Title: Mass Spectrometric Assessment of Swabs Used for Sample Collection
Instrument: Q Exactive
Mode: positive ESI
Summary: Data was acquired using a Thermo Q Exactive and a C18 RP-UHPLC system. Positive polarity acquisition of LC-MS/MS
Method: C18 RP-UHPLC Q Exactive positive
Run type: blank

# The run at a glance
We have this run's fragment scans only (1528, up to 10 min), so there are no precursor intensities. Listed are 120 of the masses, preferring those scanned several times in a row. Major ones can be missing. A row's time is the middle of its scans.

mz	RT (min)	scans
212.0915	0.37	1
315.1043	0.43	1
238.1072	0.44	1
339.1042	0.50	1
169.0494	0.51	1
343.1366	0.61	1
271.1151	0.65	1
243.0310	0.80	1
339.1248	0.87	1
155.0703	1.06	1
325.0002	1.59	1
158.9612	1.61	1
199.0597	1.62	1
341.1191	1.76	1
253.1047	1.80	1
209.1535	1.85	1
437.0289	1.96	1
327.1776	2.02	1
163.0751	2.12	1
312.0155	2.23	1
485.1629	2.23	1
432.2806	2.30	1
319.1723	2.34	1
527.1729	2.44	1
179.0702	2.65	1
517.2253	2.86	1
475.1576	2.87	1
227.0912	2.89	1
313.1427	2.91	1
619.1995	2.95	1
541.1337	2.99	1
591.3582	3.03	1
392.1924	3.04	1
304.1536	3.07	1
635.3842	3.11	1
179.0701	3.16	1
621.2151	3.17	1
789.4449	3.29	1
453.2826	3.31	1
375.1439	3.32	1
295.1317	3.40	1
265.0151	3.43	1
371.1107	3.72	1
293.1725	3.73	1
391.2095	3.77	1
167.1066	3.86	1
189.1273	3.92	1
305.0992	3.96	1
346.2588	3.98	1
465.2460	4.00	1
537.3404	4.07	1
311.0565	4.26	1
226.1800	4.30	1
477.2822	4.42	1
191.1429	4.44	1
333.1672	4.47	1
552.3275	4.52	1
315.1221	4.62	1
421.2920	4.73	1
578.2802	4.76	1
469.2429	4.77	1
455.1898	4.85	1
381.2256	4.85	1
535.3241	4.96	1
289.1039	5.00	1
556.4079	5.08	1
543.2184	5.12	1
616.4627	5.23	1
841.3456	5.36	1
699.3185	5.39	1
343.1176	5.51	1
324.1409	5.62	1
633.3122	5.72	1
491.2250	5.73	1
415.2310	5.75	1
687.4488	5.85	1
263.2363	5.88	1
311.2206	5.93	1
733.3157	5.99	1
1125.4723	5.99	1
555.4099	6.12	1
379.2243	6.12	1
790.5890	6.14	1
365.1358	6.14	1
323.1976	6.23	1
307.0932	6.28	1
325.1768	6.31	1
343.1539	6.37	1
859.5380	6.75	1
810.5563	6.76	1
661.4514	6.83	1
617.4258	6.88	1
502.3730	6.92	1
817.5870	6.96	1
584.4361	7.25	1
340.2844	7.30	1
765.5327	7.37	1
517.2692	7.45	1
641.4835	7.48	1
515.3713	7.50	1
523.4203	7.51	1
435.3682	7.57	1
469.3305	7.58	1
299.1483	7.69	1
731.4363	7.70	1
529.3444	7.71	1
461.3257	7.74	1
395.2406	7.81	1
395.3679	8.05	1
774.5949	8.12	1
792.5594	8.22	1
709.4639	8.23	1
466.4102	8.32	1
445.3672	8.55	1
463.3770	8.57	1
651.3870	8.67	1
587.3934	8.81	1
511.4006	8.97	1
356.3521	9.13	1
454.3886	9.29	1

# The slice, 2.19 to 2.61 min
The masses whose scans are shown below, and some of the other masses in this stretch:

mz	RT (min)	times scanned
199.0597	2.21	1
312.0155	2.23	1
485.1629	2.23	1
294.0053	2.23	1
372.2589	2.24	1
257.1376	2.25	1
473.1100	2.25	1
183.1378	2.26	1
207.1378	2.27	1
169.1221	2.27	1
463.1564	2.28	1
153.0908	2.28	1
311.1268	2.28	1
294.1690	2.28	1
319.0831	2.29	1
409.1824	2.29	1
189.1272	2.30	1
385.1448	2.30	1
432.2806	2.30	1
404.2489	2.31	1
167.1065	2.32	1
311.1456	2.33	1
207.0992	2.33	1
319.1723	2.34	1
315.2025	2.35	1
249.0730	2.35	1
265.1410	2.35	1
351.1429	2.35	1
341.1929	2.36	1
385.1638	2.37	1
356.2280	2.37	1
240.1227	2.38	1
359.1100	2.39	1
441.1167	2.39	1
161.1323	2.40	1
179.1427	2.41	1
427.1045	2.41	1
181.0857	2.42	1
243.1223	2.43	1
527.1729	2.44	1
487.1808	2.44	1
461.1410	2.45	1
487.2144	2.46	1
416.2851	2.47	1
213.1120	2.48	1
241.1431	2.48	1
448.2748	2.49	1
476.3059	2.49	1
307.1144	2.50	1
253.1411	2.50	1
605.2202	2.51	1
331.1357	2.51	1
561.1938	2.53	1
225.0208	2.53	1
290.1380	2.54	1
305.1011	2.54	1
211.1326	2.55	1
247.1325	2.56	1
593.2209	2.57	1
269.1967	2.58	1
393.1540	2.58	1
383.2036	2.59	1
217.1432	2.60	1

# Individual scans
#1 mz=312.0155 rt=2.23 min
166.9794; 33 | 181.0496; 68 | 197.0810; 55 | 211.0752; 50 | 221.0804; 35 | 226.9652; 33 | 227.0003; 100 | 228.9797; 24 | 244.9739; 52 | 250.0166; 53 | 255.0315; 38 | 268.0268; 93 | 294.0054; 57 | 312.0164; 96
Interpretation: Ranked ion formulas (unconfirmed): C12H10NO7S+ 0.14. Losses from the precursor: H2O to 294.0054, CO2 to 268.0268.

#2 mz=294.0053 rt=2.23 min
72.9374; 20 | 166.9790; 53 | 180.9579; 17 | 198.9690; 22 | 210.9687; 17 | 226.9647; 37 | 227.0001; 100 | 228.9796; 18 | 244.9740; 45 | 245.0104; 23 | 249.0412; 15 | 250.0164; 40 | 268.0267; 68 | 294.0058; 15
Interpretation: Reads as iron adduct ion (FeC12H11N2O2Na+). Confidence 0.81.

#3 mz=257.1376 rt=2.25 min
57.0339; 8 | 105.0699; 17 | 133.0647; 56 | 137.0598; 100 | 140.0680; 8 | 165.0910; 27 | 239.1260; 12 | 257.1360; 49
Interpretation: Tentatively 2-[4-(3-Hydroxypropyl)-2-methoxyphenoxy]-1,3-propanediol, COc1cc(CCCO)ccc1OC(CO)CO (C13H20O5, [M+H]+). Confidence 0.64.
Candidates for C13H20O5 [M+H]+, with the chance of each: 0.64 2-[4-(3-Hydroxypropyl)-2-methoxyphenoxy]-1,3-propanediol, COc1cc(CCCO)ccc1OC(CO)CO; 0.36 none of these
Peaks: 257.1360 C13H21O5+ precursor; 165.0910 C10H13O2+ loss of C3H8O3; 137.0598 C8H9O2+; 133.0647 C9H9O+; 105.0699 C8H9+; 57.0339 C3H5O+

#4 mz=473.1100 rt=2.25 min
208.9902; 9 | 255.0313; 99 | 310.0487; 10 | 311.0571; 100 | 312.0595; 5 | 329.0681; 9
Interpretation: Ranked ion formulas (unconfirmed): C20H25O11S+ 0.63. Top candidate: [M+H]+ of C20H24O11S. If C20H25O11S+: assigned product ions: 329.0681 C14H17O7S+, 311.0571 C14H15O6S+, 255.0313 C11H11O5S+, 208.9902 C9H5O4S+. Losses from the precursor: C6H10O5 to 311.0571.

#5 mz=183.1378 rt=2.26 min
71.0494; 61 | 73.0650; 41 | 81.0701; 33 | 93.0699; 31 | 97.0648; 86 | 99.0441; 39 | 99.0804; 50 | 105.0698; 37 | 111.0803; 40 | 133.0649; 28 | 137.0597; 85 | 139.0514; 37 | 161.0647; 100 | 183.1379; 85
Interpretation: C11H19O2+; most likely C11H18O2 as [M+H]+. No structure assigned. Confidence 0.81.
Peaks: 183.1379 C11H19O2+ precursor; 111.0803 C7H11O+ loss of C4H8O; 105.0698 C8H9+; 99.0804 C6H11O+ loss of C5H8O; 99.0441 C5H7O2+ loss of C6H12; 97.0648 C6H9O+ loss of C5H10O; 93.0699 C7H9+ loss of C4H10O2; 81.0701 C6H9+; 73.0650 C4H9O+; 71.0494 C4H7O+

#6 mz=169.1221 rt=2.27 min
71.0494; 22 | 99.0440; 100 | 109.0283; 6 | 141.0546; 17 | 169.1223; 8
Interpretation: C10H17O2+; most likely C10H16O2 as [M+H]+. No structure assigned. Confidence 0.86.
Peaks: 169.1223 C10H17O2+ precursor; 99.0440 C5H7O2+ loss of C5H10; 71.0494 C4H7O+ loss of C6H10O

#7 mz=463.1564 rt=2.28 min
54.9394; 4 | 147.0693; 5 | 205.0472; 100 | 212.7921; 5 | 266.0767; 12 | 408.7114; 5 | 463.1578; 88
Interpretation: Tentative composition C21H28NaO10+. Confidence 0.72.
Peaks: 463.1578 C21H28NaO10+ precursor; 266.0767 C11H15NaO6+•; 205.0472 C9H10NaO4+

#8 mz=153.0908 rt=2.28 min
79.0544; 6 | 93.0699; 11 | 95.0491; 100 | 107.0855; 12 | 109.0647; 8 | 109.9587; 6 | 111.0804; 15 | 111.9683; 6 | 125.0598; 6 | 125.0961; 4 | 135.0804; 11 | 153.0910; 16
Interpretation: Ion formula C9H13O2+; adduct and structure open. Confidence 1.00.
Candidates for C9H12O2 [M+H]+, with the chance of each: 0.09 4-(5-methyl-2-furanyl)-2-butanone, CC(=O)CCc1ccc(C)o1; 0.06 4-(2'-furyl-5'-methyl)-butan-2-one, CC(=O)CCCc1ccco1; 0.85 none of these
Peaks: 153.0910 C9H13O2+ precursor; 135.0804 C9H11O+ loss of H2O; 125.0961 C8H13O+ loss of CO; 125.0598 C7H9O2+ loss of C2H4; 111.0804 C7H11O+ loss of C2H2O; 109.0647 C7H9O+ loss of C2H4O; 107.0855 C8H11+ loss of CH2O2; 95.0491 C6H7O+ loss of C3H6O; 93.0699 C7H9+ loss of C2H4O2; 79.0544 C6H7+ loss of C3H6O2

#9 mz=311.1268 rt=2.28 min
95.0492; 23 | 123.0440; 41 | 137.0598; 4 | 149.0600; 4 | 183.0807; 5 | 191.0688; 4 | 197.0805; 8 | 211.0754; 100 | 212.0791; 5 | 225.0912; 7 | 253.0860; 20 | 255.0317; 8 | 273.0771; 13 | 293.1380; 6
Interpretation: C19H19O4+; most likely C19H18O4 as [M+H]+. No structure assigned. A better scan would help confirm this. Confidence 0.72.
Candidates for C19H18O4 [M+H]+, with the chance of each: 0.09 O=C1CCc2ccc(O)c(c2)-c2cc(ccc2O)CCC(=O)C1 (in silico); 0.05 O=C1C=CC(O)Cc2ccc(O)c(c2)-c2cc(ccc2O)CC1; 0.86 none of these
Peaks: 253.0860 C16H13O3+ loss of C3H6O; 225.0912 C15H13O2+ loss of C4H6O2; 211.0754 C14H11O2+; 197.0805 C10H13O4+; 183.0807 C13H11O+; 149.0600 C9H9O2+; 137.0598 C8H9O2+; 123.0440 C7H7O2+; 95.0492 C6H7O+

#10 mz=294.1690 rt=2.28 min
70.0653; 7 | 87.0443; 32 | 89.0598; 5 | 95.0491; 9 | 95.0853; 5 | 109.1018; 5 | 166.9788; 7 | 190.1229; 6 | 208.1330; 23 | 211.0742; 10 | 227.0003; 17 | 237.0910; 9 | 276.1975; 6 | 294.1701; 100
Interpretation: Tentative composition C16H24NO4+. Confidence 0.73.
Peaks: 294.1701 C16H24NO4+ precursor; 208.1330 C12H18NO2+ loss of C4H6O2; 190.1229 C12H16NO+; 109.1018 C8H13+; 95.0853 C7H11+; 95.0491 C6H7O+; 87.0443 C4H7O2+; 70.0653 C4H8N+

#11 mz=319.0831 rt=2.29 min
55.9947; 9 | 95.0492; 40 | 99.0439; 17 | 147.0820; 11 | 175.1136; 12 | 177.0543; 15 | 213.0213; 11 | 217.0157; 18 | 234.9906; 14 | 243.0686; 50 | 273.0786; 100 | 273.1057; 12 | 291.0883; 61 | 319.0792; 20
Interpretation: Ranked ion formulas (unconfirmed): C13H19O7S+ 0.17. Losses from the precursor: CO to 291.0883, CH2O2 to 273.0786. Fragments with one fitting formula: 95.0492 C6H7O+.

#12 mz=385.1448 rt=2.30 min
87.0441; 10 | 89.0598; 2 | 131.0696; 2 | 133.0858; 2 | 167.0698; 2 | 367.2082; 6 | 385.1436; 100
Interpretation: Fragments with one fitting formula: 89.0598 C4H9O2+, 87.0441 C4H7O2+. Commonly read as 89.0598 (polyethylene glycol unit), though other structures fit.

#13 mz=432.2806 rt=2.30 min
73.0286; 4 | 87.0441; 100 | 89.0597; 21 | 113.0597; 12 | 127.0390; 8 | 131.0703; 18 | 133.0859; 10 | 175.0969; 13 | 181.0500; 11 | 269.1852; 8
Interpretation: [M+NH4]+ of C18H38O10, probably Nonaethylene glycol, OCCOCCOCCOCCOCCOCCOCCOCCOCCO. Confidence 0.77. Class: Organooxygen compounds.
Candidates for C18H38O10 [M+NH4]+, with the chance of each: 0.77 Nonaethylene glycol, OCCOCCOCCOCCOCCOCCOCCOCCOCCO; 0.23 none of these
Peaks: 181.0500 C9H9O4+; 175.0969 C8H15O4+; 133.0859 C6H13O3+; 131.0703 C6H11O3+; 127.0390 C6H7O3+; 113.0597 C6H9O2+; 89.0597 C4H9O2+; 87.0441 C4H7O2+; 73.0286 C3H5O2+

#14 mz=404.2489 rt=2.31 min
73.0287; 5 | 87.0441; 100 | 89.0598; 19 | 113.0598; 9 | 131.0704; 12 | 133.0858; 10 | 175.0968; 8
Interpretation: Tentative composition C16H38NO10+. Another ion of the same compound would help confirm this. Confidence 0.68.
Peaks: 175.0968 C8H15O4+; 133.0858 C6H13O3+; 131.0704 C6H11O3+; 113.0598 C6H9O2+; 89.0598 C4H9O2+; 87.0441 C4H7O2+; 73.0287 C3H5O2+

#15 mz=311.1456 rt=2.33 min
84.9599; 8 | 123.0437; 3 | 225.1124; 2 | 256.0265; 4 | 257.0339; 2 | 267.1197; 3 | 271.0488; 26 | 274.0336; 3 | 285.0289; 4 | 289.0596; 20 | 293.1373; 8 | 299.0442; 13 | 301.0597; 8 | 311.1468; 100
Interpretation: Tentative composition C14H24NaO6+. Another ion of the same compound would help confirm this.

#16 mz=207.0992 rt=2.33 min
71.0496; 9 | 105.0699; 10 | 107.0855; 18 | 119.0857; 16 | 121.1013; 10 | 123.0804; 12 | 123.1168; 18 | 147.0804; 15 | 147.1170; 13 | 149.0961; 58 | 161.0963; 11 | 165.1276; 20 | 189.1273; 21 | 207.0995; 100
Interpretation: Tentative composition C10H16NaO3+. Confidence 0.77.
Peaks: 207.0995 C10H16NaO3+ precursor; 149.0961 C10H13O+; 147.0804 C10H11O+; 123.1168 C9H15+ loss of CHNaO3; 123.0804 C8H11O+ loss of C2H5NaO2; 121.1013 C9H13+ loss of CH3NaO3; 119.0857 C9H11+; 107.0855 C8H11+; 105.0699 C8H9+; 71.0496 C4H7O+

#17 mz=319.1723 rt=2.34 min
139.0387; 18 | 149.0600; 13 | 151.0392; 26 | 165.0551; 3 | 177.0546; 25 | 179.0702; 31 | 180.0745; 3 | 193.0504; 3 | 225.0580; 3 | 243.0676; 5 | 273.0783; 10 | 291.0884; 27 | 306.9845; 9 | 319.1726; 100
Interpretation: Not annotated.

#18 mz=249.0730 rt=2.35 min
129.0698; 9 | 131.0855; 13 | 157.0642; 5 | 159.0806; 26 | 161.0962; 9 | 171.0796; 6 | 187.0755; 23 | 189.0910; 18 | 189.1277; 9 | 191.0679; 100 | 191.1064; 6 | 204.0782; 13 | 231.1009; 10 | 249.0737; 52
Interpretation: Ion formula C11H14NaO5+; adduct and structure open. Another ion of the same compound would help confirm this. Confidence 0.90.
Peaks: 249.0737 C11H14NaO5+ precursor; 191.0679 C9H12NaO3+ loss of C2H2O2; 157.0642 C11H9O+; 131.0855 C10H11+; 129.0698 C10H9+

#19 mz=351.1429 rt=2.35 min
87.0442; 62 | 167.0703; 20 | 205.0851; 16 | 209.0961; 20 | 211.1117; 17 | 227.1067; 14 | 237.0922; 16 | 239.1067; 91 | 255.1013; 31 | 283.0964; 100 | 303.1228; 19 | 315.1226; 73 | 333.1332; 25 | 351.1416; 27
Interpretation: Formula C18H22O7 ([M+H]+), rings plus double bonds: 8. No structure assigned.
Peaks: 351.1416 C18H23O7+ precursor; 333.1332 C18H21O6+ loss of H2O; 315.1226 C18H19O5+ loss of 2 H2O; 303.1228 C17H19O5+ loss of CH4O2; 283.0964 C17H15O4+; 255.1013 C16H15O3+; 239.1067 C16H15O2+; 237.0922 C16H13O2+; 227.1067 C15H15O2+; 211.1117 C15H15O+; 209.0961 C15H13O+; 205.0851 C12H13O3+; 167.0703 C9H11O3+; 87.0442 C4H7O2+

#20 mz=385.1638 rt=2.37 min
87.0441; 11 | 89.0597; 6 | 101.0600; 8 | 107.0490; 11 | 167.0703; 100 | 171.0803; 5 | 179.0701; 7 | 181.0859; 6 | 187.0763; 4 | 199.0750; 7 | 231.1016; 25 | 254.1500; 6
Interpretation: Ion formula C22H25O6+; adduct and structure open. Confidence 0.99.
Peaks: 231.1016 C14H15O3+; 199.0750 C13H11O2+; 187.0763 C12H11O2+; 181.0859 C10H13O3+; 179.0701 C10H11O3+; 171.0803 C12H11O+; 167.0703 C9H11O3+; 107.0490 C7H7O+; 101.0600 C5H9O2+; 87.0441 C4H7O2+

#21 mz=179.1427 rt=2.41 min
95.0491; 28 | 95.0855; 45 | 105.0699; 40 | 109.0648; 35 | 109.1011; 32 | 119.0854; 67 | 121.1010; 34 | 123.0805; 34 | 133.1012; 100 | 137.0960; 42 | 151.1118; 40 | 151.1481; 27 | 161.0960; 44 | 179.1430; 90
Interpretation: Ion formula C12H19O+; adduct and structure open. Confidence 1.00.
Peaks: 179.1430 C12H19O+ precursor; 151.1481 C11H19+ loss of CO; 151.1118 C10H15O+ loss of C2H4; 137.0960 C9H13O+ loss of C3H6; 133.1012 C10H13+ loss of C2H6O; 123.0805 C8H11O+ loss of C4H8; 121.1010 C9H13+ loss of C3H6O; 119.0854 C9H11+ loss of C3H8O; 109.1011 C8H13+ loss of C4H6O; 109.0648 C7H9O+ loss of C5H10; 105.0699 C8H9+ loss of C4H10O; 95.0855 C7H11+ loss of C5H8O; 95.0491 C6H7O+ loss of C6H12

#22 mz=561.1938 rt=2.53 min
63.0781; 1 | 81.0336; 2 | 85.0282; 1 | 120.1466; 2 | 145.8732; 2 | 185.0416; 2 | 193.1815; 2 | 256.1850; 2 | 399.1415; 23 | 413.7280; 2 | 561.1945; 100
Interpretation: Ion formula C26H34NaO12+; adduct and structure open. Confidence 0.97.
Candidates for C26H34O12 [M+Na]+, with the chance of each: 0.38 Diosbulbinoside F, COC(=O)C1CC(O)CC2C1=C(OC1OC(CO)C(O)C(O)C1O)CC1C(=O)OC(c3ccoc3)CC12C; 0.04 borapetoside A, CC12CC(c3ccoc3)OC(=O)C1CC1OC(=O)C3(O)C(OC4OC(CO)C(O)C(O)C4O)CCC2C13C; 0.58 none of these
Peaks: 561.1945 C26H34NaO12+ precursor; 399.1415 C20H24NaO7+; 185.0416 C6H10NaO5+; 85.0282 C4H5O2+; 81.0336 C5H5O+

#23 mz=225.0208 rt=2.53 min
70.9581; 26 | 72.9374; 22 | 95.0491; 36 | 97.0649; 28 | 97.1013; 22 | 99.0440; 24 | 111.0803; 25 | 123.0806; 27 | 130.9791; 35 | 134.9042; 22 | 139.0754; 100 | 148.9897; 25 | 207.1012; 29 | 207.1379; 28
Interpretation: Unassigned.

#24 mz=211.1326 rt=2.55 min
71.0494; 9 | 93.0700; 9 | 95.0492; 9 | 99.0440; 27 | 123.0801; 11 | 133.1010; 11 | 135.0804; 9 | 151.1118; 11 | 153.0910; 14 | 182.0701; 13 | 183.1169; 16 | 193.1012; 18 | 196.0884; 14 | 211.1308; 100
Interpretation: Losses from the precursor: C2H4O2 to 151.1118. Fragments with one fitting formula: 151.1118 C10H15O+, 133.1010 C10H13+, 95.0492 C6H7O+, 93.0700 C7H9+, 71.0494 C4H7O+.

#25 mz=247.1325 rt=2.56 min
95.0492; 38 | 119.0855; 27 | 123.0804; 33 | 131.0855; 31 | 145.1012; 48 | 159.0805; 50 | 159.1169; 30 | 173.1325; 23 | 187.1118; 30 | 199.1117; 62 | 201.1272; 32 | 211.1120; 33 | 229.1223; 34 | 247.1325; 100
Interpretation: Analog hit: Dihydroartemisinin | CC1CCC2C(C)C(O)OC3OC4(C)CCC1C32OO4 | [M+H-2H2O]+ | delta -2.0157 | -H2. 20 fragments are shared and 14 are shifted. Ion formula C15H19O3+. The scaffold is a hypothesis.
Peaks: 247.1325 C15H19O3+ precursor; 229.1223 C15H17O2+ loss of H2O; 211.1120 C15H15O+ loss of 2 H2O; 201.1272 C14H17O+ loss of CH2O2; 187.1118 C13H15O+ loss of C2H4O2; 173.1325 C13H17+ loss of C2H2O3; 159.1169 C12H15+ loss of C3H4O3; 159.0805 C11H11O+ loss of C4H8O2; 145.1012 C11H13+; 131.0855 C10H11+; 123.0804 C8H11O+; 119.0855 C9H11+; 95.0492 C6H7O+

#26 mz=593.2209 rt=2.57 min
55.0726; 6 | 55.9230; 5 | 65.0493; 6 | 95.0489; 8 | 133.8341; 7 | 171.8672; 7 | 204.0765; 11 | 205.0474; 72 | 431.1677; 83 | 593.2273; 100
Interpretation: Ranked ion formulas (unconfirmed): C27H38NaO13+ 0.21. Losses from the precursor: C6H10O5 to 431.1677.

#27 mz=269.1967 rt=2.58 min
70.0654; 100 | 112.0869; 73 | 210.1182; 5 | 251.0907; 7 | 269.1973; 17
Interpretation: Tentative composition C13H25N4O2+. Confidence 0.71.
Peaks: 269.1973 C13H25N4O2+ precursor; 112.0869 C5H10N3+; 70.0654 C4H8N+

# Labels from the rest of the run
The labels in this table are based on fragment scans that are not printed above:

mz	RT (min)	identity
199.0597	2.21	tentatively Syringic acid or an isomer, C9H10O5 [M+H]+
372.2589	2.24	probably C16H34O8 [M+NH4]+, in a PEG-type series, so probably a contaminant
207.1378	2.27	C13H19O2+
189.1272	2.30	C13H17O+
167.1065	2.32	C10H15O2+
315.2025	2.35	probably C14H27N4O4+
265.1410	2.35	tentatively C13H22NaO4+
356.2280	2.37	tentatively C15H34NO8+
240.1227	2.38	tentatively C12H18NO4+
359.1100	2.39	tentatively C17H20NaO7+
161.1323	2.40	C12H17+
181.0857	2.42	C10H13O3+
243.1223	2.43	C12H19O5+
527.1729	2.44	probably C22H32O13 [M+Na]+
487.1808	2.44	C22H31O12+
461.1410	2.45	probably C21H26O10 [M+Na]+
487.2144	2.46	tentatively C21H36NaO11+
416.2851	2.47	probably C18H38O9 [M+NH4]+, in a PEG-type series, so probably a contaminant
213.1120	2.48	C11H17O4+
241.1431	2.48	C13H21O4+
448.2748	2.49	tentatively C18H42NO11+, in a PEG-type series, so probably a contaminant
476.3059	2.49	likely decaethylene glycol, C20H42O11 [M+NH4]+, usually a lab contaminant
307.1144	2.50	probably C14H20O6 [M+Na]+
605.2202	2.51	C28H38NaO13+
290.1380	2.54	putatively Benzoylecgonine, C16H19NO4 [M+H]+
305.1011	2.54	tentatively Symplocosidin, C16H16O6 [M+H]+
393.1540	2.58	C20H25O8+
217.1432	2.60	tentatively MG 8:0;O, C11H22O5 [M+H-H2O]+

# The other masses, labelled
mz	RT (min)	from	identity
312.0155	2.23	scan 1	unlabelled
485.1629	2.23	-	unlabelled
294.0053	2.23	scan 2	probably an iron adduct ion
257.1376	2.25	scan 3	tentatively 2-[4-(3-Hydroxypropyl)-2-methoxyphenoxy]-1,3-propanediol, C13H20O5 [M+H]+
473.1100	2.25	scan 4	unlabelled
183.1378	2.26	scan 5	probably C11H18O2 [M+H]+
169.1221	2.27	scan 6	probably C10H16O2 [M+H]+
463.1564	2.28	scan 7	tentatively C21H28NaO10+
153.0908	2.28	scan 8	C9H13O2+
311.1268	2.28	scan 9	probably C19H18O4 [M+H]+
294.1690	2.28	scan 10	tentatively C16H24NO4+
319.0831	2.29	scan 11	unlabelled
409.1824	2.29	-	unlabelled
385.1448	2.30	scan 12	unlabelled
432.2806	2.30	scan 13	likely Nonaethylene glycol, C18H38O10 [M+NH4]+, usually a lab contaminant
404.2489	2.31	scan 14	tentatively C16H38NO10+, in a PEG-type series, so probably a contaminant
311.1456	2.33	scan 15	tentatively C14H24NaO6+
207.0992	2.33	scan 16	tentatively C10H16NaO3+
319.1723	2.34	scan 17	unlabelled
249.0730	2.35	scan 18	probably C11H14NaO5+
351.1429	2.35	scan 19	probably C18H22O7 [M+H]+
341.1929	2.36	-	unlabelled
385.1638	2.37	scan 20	C22H25O6+
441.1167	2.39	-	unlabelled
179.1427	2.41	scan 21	C12H19O+
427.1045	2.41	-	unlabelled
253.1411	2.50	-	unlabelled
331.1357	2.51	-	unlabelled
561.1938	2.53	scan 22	C26H34NaO12+
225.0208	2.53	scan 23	unlabelled
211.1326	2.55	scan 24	unlabelled
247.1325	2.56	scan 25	C15H19O3+
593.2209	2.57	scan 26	unlabelled
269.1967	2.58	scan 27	tentatively C13H25N4O2+
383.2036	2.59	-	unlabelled